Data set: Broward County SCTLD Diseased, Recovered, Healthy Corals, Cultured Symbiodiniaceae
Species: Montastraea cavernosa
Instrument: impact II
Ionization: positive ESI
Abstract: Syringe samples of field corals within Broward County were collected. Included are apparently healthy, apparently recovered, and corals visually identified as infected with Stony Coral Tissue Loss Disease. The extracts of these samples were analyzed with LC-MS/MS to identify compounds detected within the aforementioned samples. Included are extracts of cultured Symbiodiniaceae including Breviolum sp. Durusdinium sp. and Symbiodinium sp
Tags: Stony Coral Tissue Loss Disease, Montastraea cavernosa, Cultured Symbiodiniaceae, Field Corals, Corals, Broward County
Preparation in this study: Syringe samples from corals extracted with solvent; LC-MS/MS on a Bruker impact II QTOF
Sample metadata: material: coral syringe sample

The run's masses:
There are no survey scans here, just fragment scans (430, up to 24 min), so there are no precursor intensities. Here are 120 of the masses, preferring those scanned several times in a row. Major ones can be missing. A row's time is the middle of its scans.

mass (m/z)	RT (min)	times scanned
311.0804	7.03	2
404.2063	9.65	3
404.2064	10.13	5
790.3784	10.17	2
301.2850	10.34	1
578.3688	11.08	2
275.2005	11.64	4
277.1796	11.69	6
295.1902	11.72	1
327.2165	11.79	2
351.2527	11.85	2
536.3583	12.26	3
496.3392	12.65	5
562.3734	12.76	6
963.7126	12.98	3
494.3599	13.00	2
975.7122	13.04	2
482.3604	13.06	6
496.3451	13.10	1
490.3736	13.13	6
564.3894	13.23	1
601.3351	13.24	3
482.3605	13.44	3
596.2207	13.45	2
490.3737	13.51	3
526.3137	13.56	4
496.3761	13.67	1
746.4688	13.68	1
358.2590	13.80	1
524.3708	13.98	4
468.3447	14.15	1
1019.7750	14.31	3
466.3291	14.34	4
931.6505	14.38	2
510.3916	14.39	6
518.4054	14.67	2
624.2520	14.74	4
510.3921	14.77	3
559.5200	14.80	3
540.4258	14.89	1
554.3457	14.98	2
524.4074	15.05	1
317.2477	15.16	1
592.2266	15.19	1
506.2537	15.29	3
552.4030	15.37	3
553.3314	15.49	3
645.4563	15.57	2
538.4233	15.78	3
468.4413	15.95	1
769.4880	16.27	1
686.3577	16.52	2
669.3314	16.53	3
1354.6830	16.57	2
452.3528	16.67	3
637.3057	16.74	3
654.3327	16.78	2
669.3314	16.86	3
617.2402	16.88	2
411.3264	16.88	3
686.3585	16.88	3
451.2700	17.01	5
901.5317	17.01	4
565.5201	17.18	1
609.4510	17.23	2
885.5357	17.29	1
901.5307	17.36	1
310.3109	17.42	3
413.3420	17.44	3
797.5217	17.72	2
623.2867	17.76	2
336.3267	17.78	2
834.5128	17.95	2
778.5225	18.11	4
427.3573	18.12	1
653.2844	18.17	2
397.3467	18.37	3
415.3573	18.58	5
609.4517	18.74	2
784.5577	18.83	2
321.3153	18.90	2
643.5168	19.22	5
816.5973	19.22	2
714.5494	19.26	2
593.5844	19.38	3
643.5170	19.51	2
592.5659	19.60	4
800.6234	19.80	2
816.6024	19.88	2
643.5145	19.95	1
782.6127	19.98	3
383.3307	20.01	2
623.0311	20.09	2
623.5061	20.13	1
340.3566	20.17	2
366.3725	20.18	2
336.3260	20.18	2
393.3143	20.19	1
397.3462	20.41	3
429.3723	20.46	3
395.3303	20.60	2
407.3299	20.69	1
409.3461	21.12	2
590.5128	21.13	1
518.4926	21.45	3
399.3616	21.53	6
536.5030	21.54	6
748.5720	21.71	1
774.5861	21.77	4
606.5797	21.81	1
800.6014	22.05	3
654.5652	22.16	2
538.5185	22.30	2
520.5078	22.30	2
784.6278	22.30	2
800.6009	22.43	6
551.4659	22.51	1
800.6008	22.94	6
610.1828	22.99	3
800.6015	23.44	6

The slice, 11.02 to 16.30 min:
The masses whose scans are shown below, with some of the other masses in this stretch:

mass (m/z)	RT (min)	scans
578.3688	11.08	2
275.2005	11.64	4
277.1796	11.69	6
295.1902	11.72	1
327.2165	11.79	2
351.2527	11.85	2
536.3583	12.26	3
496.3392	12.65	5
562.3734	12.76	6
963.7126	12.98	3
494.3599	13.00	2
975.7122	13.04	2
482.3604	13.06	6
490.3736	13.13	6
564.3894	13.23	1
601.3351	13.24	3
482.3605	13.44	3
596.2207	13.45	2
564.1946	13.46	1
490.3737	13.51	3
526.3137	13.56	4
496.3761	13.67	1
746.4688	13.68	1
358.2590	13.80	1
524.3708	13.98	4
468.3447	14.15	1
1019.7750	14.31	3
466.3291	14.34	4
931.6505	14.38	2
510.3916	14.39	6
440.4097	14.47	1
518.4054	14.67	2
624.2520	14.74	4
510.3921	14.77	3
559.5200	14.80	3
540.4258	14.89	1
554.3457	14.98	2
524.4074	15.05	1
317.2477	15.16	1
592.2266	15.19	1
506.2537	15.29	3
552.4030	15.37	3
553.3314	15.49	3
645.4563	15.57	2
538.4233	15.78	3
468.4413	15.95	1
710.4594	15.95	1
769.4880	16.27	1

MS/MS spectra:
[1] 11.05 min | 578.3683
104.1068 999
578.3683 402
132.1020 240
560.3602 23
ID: Best ion formula, uncertain: C32H52NO8+.
Peak formulas, by exact mass:
578.3683 precursor
132.1020 C6H14NO2+
104.1068 C5H14NO+

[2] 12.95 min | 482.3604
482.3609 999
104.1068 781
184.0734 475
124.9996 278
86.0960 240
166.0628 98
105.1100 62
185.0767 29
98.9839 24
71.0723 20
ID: LPC O-16:0, C24H52NO6P, [M+H]+ (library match). The spectrum gives chain length, not branching or attachment site.
Peak formulas, by exact mass:
482.3609 precursor
184.0734 C5H15NO4P+
166.0628 C5H13NO3P+
124.9996 C2H6O4P+
104.1068 C5H14NO+
98.9839 H4O4P+
86.0960 C5H12N+

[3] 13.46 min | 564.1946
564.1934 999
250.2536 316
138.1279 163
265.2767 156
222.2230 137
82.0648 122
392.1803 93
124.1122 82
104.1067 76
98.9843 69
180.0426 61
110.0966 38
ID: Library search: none. No confident formula. Low-mass fragments fit 138.1279 C9H16N+, 124.1122 C8H14N+, 110.0966 C7H12N+, 104.1067 C5H14NO+, 82.0648 C5H8N+.

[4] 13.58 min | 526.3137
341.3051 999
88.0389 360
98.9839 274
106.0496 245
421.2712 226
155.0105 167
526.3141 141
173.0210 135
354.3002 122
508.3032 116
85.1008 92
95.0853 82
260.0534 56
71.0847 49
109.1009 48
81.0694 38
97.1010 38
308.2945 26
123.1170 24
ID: Level 3: C24H48NO9P | [M+H]+ | LPS 18:0 or isomer.
Peak formulas, by exact mass:
526.3141 precursor
421.2712 C21H42O6P+
354.3002 C21H40NO3+
341.3051 C21H41O3+
173.0210 C3H10O6P+
155.0105 C3H8O5P+
123.1170 C9H15+
109.1009 C8H13+
106.0496 C3H8NO3+
98.9839 H4O4P+
97.1010 C7H13+
95.0853 C7H11+

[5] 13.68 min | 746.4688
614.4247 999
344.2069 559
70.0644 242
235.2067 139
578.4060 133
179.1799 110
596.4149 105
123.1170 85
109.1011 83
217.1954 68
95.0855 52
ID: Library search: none. Ranked ion formulas (unconfirmed): C38H68NO13+ 0.43. Mass differences fit C5H8O4 to 614.4247. Low-mass fragments fit 123.1170 C9H15+, 109.1011 C8H13+, 95.0855 C7H11+, 70.0644 C4H8N+.

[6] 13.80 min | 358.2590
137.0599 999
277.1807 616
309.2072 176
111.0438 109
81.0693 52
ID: Best ion formula, uncertain: C19H36NO5+.
Peak formulas, by exact mass:
309.2072 C18H29O4+
277.1807 C17H25O3+
137.0599 C8H9O2+
111.0438 C6H7O2+
81.0693 C6H9+

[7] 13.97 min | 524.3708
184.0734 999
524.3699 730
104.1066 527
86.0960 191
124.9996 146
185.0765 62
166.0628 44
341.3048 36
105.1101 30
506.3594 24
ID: [M+H]+ of LPC 18:0, C26H54NO7P (rule-based lipid annotation).
Peak formulas, by exact mass:
524.3699 precursor
184.0734 C5H15NO4P+
166.0628 C5H13NO3P+
124.9996 C2H6O4P+
104.1066 C5H14NO+
86.0960 C5H12N+

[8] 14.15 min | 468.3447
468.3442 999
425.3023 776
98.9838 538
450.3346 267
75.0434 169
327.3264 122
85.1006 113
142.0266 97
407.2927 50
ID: Tentatively the lipid LPE O-18:0 (C23H50NO6P, [M+H]+).
Peak formulas, by exact mass:
468.3442 precursor
450.3346 C23H49NO5P+
425.3023 C21H46O6P+
407.2927 C21H44O5P+
327.3264 C21H43O2+
142.0266 C2H9NO4P+
98.9838 H4O4P+
85.1006 C6H13+
75.0434 C3H7O2+

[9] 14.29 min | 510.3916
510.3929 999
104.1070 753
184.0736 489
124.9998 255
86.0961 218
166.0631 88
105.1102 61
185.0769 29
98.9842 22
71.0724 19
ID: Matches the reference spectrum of LPC O-18:0: C26H56NO6P, ion [M+H]+. Branching and the place of the chain on the backbone are not determined.
Peak formulas, by exact mass:
510.3929 precursor
184.0736 C5H15NO4P+
166.0631 C5H13NO3P+
124.9998 C2H6O4P+
104.1070 C5H14NO+
98.9842 H4O4P+
86.0961 C5H12N+

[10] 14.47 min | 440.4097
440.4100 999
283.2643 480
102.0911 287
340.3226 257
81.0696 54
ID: Composition C27H54NO3+; not identified further.
Peak formulas, by exact mass:
440.4100 precursor
283.2643 C18H35O2+
102.0911 C5H12NO+
81.0696 C6H9+
Chance of each structure:
N-(1,5-dihydroxypentan-3-yl)docos-13-enamide, CCCCCCCCC=CCCCCCCCCCCCC(=O)NC(CCO)CCO as [M+H]+, p=0.07
[(Z)-docos-13-enoyl]-bis(2-hydroxyethyl)-methylazanium, CCCCCCCCC=CCCCCCCCCCCCC(=O)[N+](C)(CCO)CCO as [M]+, p=0.05
N-(2,4-dihydroxypentan-3-yl)docos-13-enamide, CCCCCCCCC=CCCCCCCCCCCCC(=O)NC(C(C)O)C(C)O as [M+H]+, p=0.03
none of these, p=0.85

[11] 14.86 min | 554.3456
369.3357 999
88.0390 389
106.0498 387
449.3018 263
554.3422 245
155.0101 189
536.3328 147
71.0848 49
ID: Lipid LPS 20:0 (C26H52NO9P, [M+H]+); chains and positions are not fixed.
Peak formulas, by exact mass:
554.3422 precursor
536.3328 C26H51NO8P+
449.3018 C23H46O6P+
369.3357 C23H45O3+
155.0101 C3H8O5P+
106.0498 C3H8NO3+
88.0390 C3H6NO2+
71.0848 C5H11+

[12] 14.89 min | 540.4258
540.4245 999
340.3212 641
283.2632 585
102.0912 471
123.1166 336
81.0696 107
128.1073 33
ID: C31H58NO6+; most likely C31H57NO6 as [M+H]+. No structure assigned.
Peak formulas, by exact mass:
540.4245 precursor
340.3212 C21H42NO2+
283.2632 C18H35O2+
128.1073 C7H14NO+
123.1166 C9H15+
102.0912 C5H12NO+
81.0696 C6H9+
Chance of each structure for C31H57NO6 [M+H]+:
CCCCCCCCCCCCCCCC(=O)OCCN1C(C)(C)CC(OC(=O)CCC(=O)O)CC1(C)C (in silico), p=0.23
none of these, p=0.77

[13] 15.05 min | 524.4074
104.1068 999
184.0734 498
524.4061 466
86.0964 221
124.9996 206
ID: Composition C27H59NO6P+; not identified further. Class: Glycerophospholipids.
Peak formulas, by exact mass:
524.4061 precursor
184.0734 C5H15NO4P+
124.9996 C2H6O4P+
104.1068 C5H14NO+
86.0964 C5H12N+

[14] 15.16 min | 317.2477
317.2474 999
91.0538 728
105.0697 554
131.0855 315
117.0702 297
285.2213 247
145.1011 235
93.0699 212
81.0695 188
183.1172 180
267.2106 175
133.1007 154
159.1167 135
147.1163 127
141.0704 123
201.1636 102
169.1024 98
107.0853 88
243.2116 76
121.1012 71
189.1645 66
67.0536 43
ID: Composition C21H33O2+; not identified further.
Peak formulas, by exact mass:
317.2474 precursor
285.2213 C20H29O+
267.2106 C20H27+
243.2116 C18H27+
201.1636 C15H21+
189.1645 C14H21+
159.1167 C12H15+
147.1163 C11H15+
145.1011 C11H13+
141.0704 C11H9+
133.1007 C10H13+
131.0855 C10H11+
121.1012 C9H13+
117.0702 C9H9+
107.0853 C8H11+
105.0697 C8H9+
93.0699 C7H9+
91.0538 C7H7+
81.0695 C6H9+
67.0536 C5H7+

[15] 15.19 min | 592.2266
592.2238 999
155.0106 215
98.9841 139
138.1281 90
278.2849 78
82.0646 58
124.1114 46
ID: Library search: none. No confident formula. Low-mass fragments fit 138.1281 C9H16N+, 124.1114 C8H14N+, 82.0646 C5H8N+.

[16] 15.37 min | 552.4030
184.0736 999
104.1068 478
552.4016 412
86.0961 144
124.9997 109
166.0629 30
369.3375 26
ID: Fragments are those of a lysophosphatidylcholine. Mass fits LPC 20:0, C28H58NO7P, as [M+H]+. The spectrum gives chain length, not branching or attachment site.
Peak formulas, by exact mass:
552.4016 precursor
184.0736 C5H15NO4P+
124.9997 C2H6O4P+
104.1068 C5H14NO+
86.0961 C5H12N+

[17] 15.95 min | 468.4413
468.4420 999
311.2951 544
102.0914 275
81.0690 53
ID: Composition C29H58NO3+; not identified further.
Peak formulas, by exact mass:
468.4420 precursor
311.2951 C20H39O2+
102.0914 C5H12NO+
81.0690 C6H9+
Chance of each structure:
CCCCCCCCCCCCCCCCCC(=O)OCCN1C(C)(C)CC(O)CC1(C)C as [M+H]+, p=0.33
CCCCCCCCC1CC1CCCCCCCC(=O)OCCOCC[N+](CC)(CC)CC as [M]+, p=0.03
none of these, p=0.64

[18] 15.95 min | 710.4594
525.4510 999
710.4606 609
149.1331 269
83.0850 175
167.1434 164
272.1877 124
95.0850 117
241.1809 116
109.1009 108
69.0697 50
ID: Best ion formula, uncertain: C35H69NO11P+.
Peak formulas, by exact mass:
710.4606 precursor
525.4510 C32H61O5+
241.1809 C14H25O3+
167.1434 C11H19O+
149.1331 C11H17+
109.1009 C8H13+
95.0850 C7H11+
83.0850 C6H11+
69.0697 C5H9+

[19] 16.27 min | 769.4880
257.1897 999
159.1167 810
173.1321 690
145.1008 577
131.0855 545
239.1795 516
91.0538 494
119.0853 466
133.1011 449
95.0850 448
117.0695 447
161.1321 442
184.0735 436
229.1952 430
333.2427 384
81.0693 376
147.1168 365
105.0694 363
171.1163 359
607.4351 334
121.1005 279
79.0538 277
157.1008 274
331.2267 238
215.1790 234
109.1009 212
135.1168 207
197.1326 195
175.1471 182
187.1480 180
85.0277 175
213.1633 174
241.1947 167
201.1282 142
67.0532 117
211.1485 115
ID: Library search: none. No confident formula. Mass differences fit C6H10O5 to 607.4351. Low-mass fragments fit 173.1321 C13H17+, 171.1163 C13H15+, 161.1321 C12H17+, 159.1167 C12H15+, 157.1008 C12H13+, 147.1168 C11H15+, 145.1008 C11H13+, 135.1168 C10H15+, 133.1011 C10H13+, 131.0855 C10H11+, 121.1005 C9H13+, 119.0853 C9H11+, 117.0695 C9H9+, 109.1009 C8H13+, 105.0694 C8H9+, 95.0850 C7H11+, 91.0538 C7H7+, 85.0277 C4H5O2+, 81.0693 C6H9+, 79.0538 C6H7+.

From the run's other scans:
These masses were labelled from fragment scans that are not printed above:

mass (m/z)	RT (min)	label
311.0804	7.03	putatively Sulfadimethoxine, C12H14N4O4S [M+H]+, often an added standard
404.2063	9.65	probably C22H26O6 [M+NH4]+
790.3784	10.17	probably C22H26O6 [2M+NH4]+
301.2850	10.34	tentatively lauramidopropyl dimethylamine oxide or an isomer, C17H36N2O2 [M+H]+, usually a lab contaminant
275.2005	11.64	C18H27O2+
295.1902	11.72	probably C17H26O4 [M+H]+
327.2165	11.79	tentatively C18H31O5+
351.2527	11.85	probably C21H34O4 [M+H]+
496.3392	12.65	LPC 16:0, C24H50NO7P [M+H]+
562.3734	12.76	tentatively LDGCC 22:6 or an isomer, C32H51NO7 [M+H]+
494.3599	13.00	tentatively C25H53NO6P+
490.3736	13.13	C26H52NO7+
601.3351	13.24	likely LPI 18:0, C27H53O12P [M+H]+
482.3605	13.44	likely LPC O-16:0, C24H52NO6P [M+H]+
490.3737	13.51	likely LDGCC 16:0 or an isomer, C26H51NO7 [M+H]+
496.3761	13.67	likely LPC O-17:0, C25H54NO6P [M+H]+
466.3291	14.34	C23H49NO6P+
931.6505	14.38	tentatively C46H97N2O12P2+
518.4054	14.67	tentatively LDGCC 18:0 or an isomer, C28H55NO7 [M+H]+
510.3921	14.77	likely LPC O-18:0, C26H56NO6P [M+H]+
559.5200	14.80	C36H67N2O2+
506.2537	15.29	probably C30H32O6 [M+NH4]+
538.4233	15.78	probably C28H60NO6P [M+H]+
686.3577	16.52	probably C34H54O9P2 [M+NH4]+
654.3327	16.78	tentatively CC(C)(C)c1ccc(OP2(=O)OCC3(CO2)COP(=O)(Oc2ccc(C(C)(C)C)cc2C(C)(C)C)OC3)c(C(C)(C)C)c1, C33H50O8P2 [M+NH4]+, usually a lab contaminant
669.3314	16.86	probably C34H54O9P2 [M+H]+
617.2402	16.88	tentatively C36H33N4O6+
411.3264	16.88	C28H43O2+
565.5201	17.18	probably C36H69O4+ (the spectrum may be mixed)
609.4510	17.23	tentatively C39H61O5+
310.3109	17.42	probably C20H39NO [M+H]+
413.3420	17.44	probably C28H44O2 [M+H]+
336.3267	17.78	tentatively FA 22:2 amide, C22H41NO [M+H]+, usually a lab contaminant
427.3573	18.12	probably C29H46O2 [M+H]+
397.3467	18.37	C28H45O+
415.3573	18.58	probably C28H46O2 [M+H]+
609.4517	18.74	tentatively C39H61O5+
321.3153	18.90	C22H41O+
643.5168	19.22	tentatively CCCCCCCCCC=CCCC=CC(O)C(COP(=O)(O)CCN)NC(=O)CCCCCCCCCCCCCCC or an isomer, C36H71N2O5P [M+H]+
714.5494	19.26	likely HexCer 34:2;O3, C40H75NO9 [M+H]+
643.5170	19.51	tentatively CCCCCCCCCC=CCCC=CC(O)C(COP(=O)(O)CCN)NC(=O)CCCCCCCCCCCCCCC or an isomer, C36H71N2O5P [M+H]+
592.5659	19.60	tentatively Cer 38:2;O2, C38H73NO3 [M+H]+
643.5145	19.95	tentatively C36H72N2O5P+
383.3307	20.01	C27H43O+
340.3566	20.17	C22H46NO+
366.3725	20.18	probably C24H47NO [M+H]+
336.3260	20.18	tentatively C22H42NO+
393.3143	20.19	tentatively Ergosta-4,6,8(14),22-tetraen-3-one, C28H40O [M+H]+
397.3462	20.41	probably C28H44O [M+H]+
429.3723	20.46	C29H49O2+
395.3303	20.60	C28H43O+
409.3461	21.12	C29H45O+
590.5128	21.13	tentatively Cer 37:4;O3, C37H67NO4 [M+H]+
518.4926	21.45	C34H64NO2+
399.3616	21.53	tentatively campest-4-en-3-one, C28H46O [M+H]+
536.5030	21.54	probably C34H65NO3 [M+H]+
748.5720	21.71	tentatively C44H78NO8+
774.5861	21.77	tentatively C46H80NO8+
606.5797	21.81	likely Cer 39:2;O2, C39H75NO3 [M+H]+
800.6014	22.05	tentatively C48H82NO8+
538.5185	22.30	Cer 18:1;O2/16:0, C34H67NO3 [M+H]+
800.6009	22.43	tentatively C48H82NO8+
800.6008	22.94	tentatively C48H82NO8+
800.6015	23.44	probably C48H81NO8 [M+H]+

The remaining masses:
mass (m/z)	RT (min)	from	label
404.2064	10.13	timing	probably [M+NH4]+ of the molecule that gives 790.3784 (C22H26O6)
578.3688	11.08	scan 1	tentatively C32H52NO8+
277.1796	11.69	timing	probably [M+H-H2O]+ of the molecule that gives 295.1902 (C17H26O4)
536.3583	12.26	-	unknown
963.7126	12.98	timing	probably [2M+H]+ of the molecule that gives 482.3604 (putatively LPC O-16:0)
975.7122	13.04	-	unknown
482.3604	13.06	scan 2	putatively LPC O-16:0, C24H52NO6P [M+H]+
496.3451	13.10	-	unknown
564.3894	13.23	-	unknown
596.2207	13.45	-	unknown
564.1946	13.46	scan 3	unknown
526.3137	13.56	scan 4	tentatively LPS 18:0 or an isomer, C24H48NO9P [M+H]+
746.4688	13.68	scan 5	unknown
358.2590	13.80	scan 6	tentatively C19H36NO5+
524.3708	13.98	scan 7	LPC 18:0, C26H54NO7P [M+H]+
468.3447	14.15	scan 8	tentatively LPE O-18:0, C23H50NO6P [M+H]+
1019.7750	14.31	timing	probably [2M+H]+ of the molecule that gives 510.3916 (putatively LPC O-18:0)
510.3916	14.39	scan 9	putatively LPC O-18:0, C26H56NO6P [M+H]+
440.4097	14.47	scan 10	C27H54NO3+
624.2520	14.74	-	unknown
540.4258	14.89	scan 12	probably C31H57NO6 [M+H]+
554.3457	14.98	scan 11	LPS 20:0, C26H52NO9P [M+H]+
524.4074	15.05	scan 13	C27H59NO6P+
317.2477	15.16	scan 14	C21H33O2+
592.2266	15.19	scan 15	unknown
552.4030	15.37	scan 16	LPC 20:0, C28H58NO7P [M+H]+
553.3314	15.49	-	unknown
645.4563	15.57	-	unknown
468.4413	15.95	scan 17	C29H58NO3+
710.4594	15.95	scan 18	tentatively C35H69NO11P+
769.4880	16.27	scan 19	unknown
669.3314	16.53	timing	probably [M+H]+ of the molecule that gives 686.3577 (C34H54O9P2)
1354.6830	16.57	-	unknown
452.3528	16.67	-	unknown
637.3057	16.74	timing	probably [M+H]+ of the molecule that gives 654.3327 (C33H50O8P2), usually a lab contaminant
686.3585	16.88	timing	probably [M+NH4]+ of the molecule that gives 669.3314 (C34H54O9P2)
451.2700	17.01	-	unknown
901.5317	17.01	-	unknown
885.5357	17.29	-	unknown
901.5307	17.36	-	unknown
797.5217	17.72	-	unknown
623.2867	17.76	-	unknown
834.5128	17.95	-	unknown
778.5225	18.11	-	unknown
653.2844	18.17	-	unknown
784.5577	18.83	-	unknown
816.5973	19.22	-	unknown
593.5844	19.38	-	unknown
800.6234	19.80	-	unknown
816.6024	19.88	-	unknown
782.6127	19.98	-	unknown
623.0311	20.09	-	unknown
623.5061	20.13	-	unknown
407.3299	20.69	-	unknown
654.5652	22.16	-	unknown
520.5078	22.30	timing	probably [M+H-H2O]+ of the molecule that gives 538.5185 (Cer 18:1;O2/16:0)
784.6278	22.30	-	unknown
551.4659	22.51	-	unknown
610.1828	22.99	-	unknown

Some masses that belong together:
- At 10.17 min, 2 masses probably come from one molecule, C22H26O6: 790.3784 [2M+NH4]+ and 404.2064 [M+NH4]+.
- At 11.72 min, 2 masses probably come from one molecule, C17H26O4: 295.1902 [M+H]+ and 277.1796 [M+H-H2O]+.
- At 13.06 min, 2 masses probably come from one molecule, putatively LPC O-16:0 (C24H52NO6P): 482.3604 [M+H]+ and 963.7126 [2M+H]+.
- At 14.39 min, 2 masses probably come from one molecule, putatively LPC O-18:0 (C26H56NO6P): 510.3916 [M+H]+ and 1019.7750 [2M+H]+.
- At 16.52 min, 2 masses probably come from one molecule, C34H54O9P2: 686.3577 [M+NH4]+ and 669.3314 [M+H]+.
- At 16.78 min, 2 masses probably come from one molecule, tentatively CC(C)(C)c1ccc(OP2(=O)OCC3(CO2)COP(=O)(Oc2ccc(C(C)(C)C)cc2C(C)(C)C)OC3)c(C(C)(C)C)c1 (C33H50O8P2), usually a lab contaminant: 654.3327 [M+NH4]+ and 637.3057 [M+H]+.
- At 16.86 min, 2 masses probably come from one molecule, C34H54O9P2: 669.3314 [M+H]+ and 686.3585 [M+NH4]+.
- At 22.30 min, 2 masses probably come from one molecule, Cer 18:1;O2/16:0 (C34H67NO3): 538.5185 [M+H]+ and 520.5078 [M+H-H2O]+.